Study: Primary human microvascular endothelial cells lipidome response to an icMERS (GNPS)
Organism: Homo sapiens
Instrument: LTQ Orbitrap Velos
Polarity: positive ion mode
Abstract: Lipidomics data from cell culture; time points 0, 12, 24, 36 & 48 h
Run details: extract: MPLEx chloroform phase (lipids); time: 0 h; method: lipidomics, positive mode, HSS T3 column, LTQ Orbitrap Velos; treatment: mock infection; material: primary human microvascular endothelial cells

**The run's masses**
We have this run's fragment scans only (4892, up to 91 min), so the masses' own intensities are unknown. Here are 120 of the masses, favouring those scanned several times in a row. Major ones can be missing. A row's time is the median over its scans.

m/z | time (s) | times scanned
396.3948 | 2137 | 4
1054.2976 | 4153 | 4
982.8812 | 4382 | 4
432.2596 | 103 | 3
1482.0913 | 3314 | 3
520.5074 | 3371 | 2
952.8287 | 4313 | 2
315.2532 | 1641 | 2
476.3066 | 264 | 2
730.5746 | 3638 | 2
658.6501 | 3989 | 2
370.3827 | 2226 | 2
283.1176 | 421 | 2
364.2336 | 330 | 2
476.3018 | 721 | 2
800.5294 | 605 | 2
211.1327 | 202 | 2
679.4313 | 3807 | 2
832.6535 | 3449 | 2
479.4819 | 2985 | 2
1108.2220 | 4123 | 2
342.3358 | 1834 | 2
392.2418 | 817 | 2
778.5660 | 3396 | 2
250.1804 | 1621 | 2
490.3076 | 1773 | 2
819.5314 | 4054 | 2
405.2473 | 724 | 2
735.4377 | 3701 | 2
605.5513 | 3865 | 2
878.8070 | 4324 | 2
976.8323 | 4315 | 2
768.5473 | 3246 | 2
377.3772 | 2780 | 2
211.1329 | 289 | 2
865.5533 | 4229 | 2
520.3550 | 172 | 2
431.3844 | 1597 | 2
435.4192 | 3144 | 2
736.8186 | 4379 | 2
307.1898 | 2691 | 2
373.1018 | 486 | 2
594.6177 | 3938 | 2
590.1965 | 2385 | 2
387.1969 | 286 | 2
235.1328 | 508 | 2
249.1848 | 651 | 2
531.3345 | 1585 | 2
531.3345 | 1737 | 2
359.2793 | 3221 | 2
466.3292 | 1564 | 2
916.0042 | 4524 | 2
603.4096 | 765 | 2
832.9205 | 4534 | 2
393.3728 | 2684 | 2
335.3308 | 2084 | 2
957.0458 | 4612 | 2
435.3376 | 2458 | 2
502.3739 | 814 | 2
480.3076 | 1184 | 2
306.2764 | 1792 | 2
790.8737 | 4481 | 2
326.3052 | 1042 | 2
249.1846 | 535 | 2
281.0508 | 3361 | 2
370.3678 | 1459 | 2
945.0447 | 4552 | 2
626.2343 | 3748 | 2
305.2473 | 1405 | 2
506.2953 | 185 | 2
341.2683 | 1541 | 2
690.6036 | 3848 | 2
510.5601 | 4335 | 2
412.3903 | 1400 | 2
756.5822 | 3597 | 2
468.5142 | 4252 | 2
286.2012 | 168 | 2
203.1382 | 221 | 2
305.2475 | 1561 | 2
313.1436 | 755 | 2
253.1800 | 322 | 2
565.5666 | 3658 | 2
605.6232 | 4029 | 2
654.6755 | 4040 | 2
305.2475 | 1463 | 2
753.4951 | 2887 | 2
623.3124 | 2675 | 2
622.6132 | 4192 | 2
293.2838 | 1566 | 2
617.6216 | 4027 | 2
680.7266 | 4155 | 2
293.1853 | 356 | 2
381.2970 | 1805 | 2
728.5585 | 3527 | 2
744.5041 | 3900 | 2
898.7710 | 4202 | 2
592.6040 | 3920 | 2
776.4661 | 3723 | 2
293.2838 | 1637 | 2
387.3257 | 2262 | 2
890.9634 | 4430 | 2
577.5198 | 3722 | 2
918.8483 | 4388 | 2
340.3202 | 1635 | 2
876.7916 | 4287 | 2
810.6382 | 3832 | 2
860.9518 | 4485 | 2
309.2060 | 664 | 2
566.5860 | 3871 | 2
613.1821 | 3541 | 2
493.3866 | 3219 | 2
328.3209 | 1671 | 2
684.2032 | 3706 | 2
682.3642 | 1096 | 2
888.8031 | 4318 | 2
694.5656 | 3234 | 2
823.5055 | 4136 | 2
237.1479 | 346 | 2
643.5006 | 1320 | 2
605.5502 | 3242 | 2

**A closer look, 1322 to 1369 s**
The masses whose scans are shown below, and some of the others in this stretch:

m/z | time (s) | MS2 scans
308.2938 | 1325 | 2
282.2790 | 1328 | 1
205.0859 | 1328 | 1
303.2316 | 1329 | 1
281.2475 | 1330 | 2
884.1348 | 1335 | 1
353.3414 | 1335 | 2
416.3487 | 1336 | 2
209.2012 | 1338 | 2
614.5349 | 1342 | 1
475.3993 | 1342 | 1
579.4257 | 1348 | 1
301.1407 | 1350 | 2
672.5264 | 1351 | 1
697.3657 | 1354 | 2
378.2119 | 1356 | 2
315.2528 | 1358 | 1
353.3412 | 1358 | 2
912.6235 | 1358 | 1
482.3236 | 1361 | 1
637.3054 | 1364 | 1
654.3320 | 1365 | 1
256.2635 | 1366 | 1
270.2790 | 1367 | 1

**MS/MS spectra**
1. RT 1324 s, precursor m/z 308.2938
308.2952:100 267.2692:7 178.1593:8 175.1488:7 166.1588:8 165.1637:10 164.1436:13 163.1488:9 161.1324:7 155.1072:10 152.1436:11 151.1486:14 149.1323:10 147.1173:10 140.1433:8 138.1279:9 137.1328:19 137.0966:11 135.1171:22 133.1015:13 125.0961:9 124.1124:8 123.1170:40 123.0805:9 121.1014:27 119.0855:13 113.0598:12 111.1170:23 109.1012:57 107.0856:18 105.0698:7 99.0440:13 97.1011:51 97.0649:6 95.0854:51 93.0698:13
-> Formula candidates: C20H38NO+ 0.64. If right, neutral C20H37NO, [M+H]+. Under C20H38NO+: fragments: 267.2692 C18H35O+, 178.1593 C12H20N+, 166.1588 C11H20N+, 165.1637 C12H21+, 164.1436 C11H18N+, 163.1488 C12H19+, 161.1324 C12H17+, 152.1436 C10H18N+, 151.1486 C11H19+, 149.1323 C11H17+, 147.1173 C11H15+, 140.1433 C9H18N+, 138.1279 C9H16N+, 137.1328 C10H17+, 137.0966 C9H13O+, 135.1171 C10H15+, 133.1015 C10H13+, 125.0961 C8H13O+, 124.1124 C8H14N+, 123.1170 C9H15+, 123.0805 C8H11O+, 121.1014 C9H13+, 119.0855 C9H11+, 111.1170 C8H15+, 109.1012 C8H13+, 107.0856 C8H11+, 105.0698 C8H9+, 97.1011 C7H13+, 97.0649 C6H9O+, 95.0854 C7H11+, 93.0698 C7H9+. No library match.

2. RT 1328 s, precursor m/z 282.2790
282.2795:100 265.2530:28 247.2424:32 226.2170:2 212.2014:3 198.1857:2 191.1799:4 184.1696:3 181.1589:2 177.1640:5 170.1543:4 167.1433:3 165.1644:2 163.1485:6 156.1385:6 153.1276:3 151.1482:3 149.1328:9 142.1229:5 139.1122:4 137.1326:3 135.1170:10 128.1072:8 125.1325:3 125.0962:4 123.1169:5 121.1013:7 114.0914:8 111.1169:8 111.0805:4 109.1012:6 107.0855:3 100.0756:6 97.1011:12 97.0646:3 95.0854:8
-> A weak lead: FA 18:1 amide, C18H35NO, [M+H]+. Estimated probability 0.61.
Peak assignments: 95.0854 C7H11+; 97.0646 C6H9O+; 97.1011 C7H13+; 100.0756 C5H10NO+; 107.0855 C8H11+; 109.1012 C8H13+; 111.0805 C7H11O+; 111.1169 C8H15+; 114.0914 C6H12NO+; 121.1013 C9H13+; 123.1169 C9H15+; 125.0962 C8H13O+; 125.1325 C9H17+; 128.1072 C7H14NO+; 135.1170 C10H15+; 137.1326 C10H17+; 139.1122 C9H15O+; 142.1229 C8H16NO+; 149.1328 C11H17+; 151.1482 C11H19+; 153.1276 C10H17O+; 156.1385 C9H18NO+; 165.1644 C12H21+; 167.1433 C11H19O+; 170.1543 C10H20NO+; 181.1589 C12H21O+; 184.1696 C11H22NO+ (loss of C7H14); 198.1857 C12H24NO+ (loss of C6H12); 212.2014 C13H26NO+ (loss of C5H10); 226.2170 C14H28NO+ (loss of C4H8); 247.2424 C18H31+ (loss of H2O + NH3); 265.2530 C18H33O+ (loss of NH3); 282.2795 C18H36NO+ (precursor)

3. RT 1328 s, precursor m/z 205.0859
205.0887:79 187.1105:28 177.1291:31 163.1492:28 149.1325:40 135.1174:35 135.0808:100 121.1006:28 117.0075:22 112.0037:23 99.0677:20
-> Ion formula C12H13O3+; adduct and structure open. A better scan would help confirm this.

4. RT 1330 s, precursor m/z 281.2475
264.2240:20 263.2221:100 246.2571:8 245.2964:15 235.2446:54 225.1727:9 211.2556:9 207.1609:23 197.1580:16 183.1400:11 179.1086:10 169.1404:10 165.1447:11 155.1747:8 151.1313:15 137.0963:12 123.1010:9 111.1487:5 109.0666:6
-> Ion formula C18H33O2+; adduct and structure open. A better scan would help confirm this. Much of the strong signal is not assigned to this ion.

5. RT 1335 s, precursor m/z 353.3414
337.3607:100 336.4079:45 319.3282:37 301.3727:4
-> Best ion formula, uncertain: C23H45O2+. A better scan would help confirm this. Much of the strong signal is not assigned to this ion.

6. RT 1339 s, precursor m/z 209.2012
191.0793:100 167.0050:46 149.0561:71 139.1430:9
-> Ion formula C13H25N2+; adduct and structure open. A better scan would help confirm this. Much of the strong signal is not assigned to this ion.

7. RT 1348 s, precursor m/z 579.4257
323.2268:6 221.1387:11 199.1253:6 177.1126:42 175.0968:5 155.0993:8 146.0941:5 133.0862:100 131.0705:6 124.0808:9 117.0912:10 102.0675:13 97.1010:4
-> By mass alone: 133.0862 C6H13O3+, 131.0705 C6H11O3+, 117.0912 C6H13O2+. Formula: undetermined. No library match.

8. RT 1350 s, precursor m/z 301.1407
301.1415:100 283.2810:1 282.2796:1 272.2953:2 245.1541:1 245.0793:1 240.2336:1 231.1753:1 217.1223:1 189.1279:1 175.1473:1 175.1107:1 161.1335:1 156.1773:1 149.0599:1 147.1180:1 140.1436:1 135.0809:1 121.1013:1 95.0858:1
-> Best ion formula, uncertain: C16H22NaO4+. This spectrum alone may not be enough to confirm it. Estimated probability 0.64.
Peak assignments: 95.0858 C7H11+; 121.1013 C9H13+; 135.0809 C9H11O+; 149.0599 C9H9O2+; 161.1335 C12H17+; 175.1473 C13H19+; 189.1279 C13H17O+; 217.1223 C14H17O2+ (loss of C2H5NaO2); 245.0793 C12H14NaO4+ (loss of C4H8); 301.1415 C16H22NaO4+ (precursor)
Candidates for C16H22O4 [M+Na]+, with the chance of each: 0.12 Dibutyl phthalate, CCCCOC(=O)c1ccccc1C(=O)OCCCC; 0.88 something else

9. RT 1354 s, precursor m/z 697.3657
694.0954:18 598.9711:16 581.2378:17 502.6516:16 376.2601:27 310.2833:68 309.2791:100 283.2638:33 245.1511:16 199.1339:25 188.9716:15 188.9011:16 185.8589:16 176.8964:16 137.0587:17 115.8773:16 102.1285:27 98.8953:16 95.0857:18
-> By mass alone: 102.1285 C6H16N+, 95.0857 C7H11+. Formula: undetermined. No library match.

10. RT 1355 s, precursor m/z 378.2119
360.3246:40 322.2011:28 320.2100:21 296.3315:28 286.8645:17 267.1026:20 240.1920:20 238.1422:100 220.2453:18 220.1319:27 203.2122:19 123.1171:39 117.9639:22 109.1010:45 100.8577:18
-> By mass alone: 123.1171 C9H15+, 109.1010 C8H13+. Formula: undetermined. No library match.

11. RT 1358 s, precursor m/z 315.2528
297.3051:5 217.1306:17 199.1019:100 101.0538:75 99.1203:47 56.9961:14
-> Ion formula C18H35O4+; adduct and structure open. A better scan would help confirm this. Much of the strong signal is not assigned to this ion.

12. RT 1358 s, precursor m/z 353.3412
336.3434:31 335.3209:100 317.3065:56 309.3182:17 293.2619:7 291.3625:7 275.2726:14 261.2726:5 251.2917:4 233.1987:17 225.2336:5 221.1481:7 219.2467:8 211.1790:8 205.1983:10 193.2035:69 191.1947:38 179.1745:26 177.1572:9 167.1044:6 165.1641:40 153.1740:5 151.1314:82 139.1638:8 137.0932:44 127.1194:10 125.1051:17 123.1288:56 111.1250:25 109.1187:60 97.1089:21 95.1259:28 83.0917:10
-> Ion formula C23H45O2+; adduct and structure open. A better scan would help confirm this. Much of the strong signal is not assigned to this ion.

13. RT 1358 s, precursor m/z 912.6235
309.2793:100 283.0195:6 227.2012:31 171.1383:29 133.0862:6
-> Likely formula C46H86O16 ([M+NH4]+, ion C46H90NO16+). Estimated probability 0.82.
Peak assignments: 133.0862 C6H13O3+; 171.1383 C10H19O2+; 227.2012 C14H27O2+; 309.2793 C20H37O2+
Candidates for C46H86O16 [M+NH4]+, with the chance of each: 0.16 CCCCCCCCC=CCCCCCCCC(=O)OCCOCCOCCOCCOCCOCCOCCOCCOCCOCCOCCOC(=O)CCCCC(=O)O (in silico); 0.84 something else

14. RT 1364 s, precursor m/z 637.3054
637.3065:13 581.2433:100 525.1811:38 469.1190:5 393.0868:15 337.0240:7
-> Neutral losses: C4H8 to 581.2433. Formula candidates: C33H51O8P2+ 0.30. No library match.

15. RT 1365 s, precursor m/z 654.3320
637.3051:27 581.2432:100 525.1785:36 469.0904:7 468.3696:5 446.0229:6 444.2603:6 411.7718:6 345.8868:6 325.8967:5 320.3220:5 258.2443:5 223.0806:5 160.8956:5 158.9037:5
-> Best ion formula, uncertain: C33H54NO8P2+. Estimated probability 0.58.
Peak assignments: 468.3696 C27H50NO5+; 525.1785 C25H35O8P2+; 581.2432 C29H43O8P2+ (loss of C4H11N); 637.3051 C33H51O8P2+ (loss of NH3)
Candidates for C33H50O8P2 [M+NH4]+, with the chance of each: 0.33 CC(C)(C)c1ccc(OP2(=O)OCC3(CO2)COP(=O)(Oc2ccc(C(C)(C)C)cc2C(C)(C)C)OC3)c(C(C)(C)C)c1; 0.67 something else

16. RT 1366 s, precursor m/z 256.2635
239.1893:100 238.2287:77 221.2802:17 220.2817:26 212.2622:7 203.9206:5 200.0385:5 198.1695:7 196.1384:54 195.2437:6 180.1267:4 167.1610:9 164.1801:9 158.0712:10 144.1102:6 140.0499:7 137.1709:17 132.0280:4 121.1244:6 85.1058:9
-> Best ion formula, uncertain: C16H34NO+. Much of the strong signal is not assigned to this ion.

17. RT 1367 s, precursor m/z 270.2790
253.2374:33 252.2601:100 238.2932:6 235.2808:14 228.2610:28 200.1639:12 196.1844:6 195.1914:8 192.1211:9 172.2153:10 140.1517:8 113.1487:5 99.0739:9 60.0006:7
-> Best ion formula, uncertain: C17H36NO+. Much of the strong signal is not assigned to this ion.

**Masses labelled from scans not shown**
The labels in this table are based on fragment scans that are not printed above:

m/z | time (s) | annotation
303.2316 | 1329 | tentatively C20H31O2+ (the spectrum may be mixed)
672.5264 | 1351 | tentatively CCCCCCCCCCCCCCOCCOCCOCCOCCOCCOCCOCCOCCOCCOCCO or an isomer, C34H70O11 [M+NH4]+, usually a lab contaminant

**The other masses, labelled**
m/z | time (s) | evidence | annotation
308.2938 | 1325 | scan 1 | not assigned
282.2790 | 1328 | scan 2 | tentatively FA 18:1 amide, C18H35NO [M+H]+, usually a lab contaminant
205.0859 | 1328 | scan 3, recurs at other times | probably C12H13O3+ (perhaps background, or a peak's tail)
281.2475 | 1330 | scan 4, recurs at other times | probably C18H33O2+ (the spectrum may be mixed) (perhaps background, or a peak's tail)
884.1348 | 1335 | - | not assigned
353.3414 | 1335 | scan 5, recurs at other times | tentatively C23H45O2+ (the spectrum may be mixed) (perhaps background, or a peak's tail)
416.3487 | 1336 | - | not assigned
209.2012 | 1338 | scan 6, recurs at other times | probably C13H25N2+ (the spectrum may be mixed) (perhaps background, or a peak's tail)
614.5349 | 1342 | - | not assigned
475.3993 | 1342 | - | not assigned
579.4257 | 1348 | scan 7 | not assigned
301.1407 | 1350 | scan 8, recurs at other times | tentatively C16H22NaO4+ (perhaps background, or a peak's tail)
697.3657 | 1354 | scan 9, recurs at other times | not assigned (perhaps background, or a peak's tail)
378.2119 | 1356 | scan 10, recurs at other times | not assigned (perhaps background, or a peak's tail)
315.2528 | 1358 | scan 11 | probably C18H35O4+ (the spectrum may be mixed)
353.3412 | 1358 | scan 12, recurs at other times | probably C23H45O2+ (the spectrum may be mixed) (perhaps background, or a peak's tail)
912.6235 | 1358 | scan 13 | probably C46H86O16 [M+NH4]+
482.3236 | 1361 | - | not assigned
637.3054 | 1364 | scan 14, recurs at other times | not assigned (perhaps background, or a peak's tail)
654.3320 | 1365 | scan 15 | tentatively C33H54NO8P2+
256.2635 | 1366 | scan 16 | tentatively C16H34NO+ (the spectrum may be mixed)
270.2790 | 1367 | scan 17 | tentatively C17H36NO+ (the spectrum may be mixed)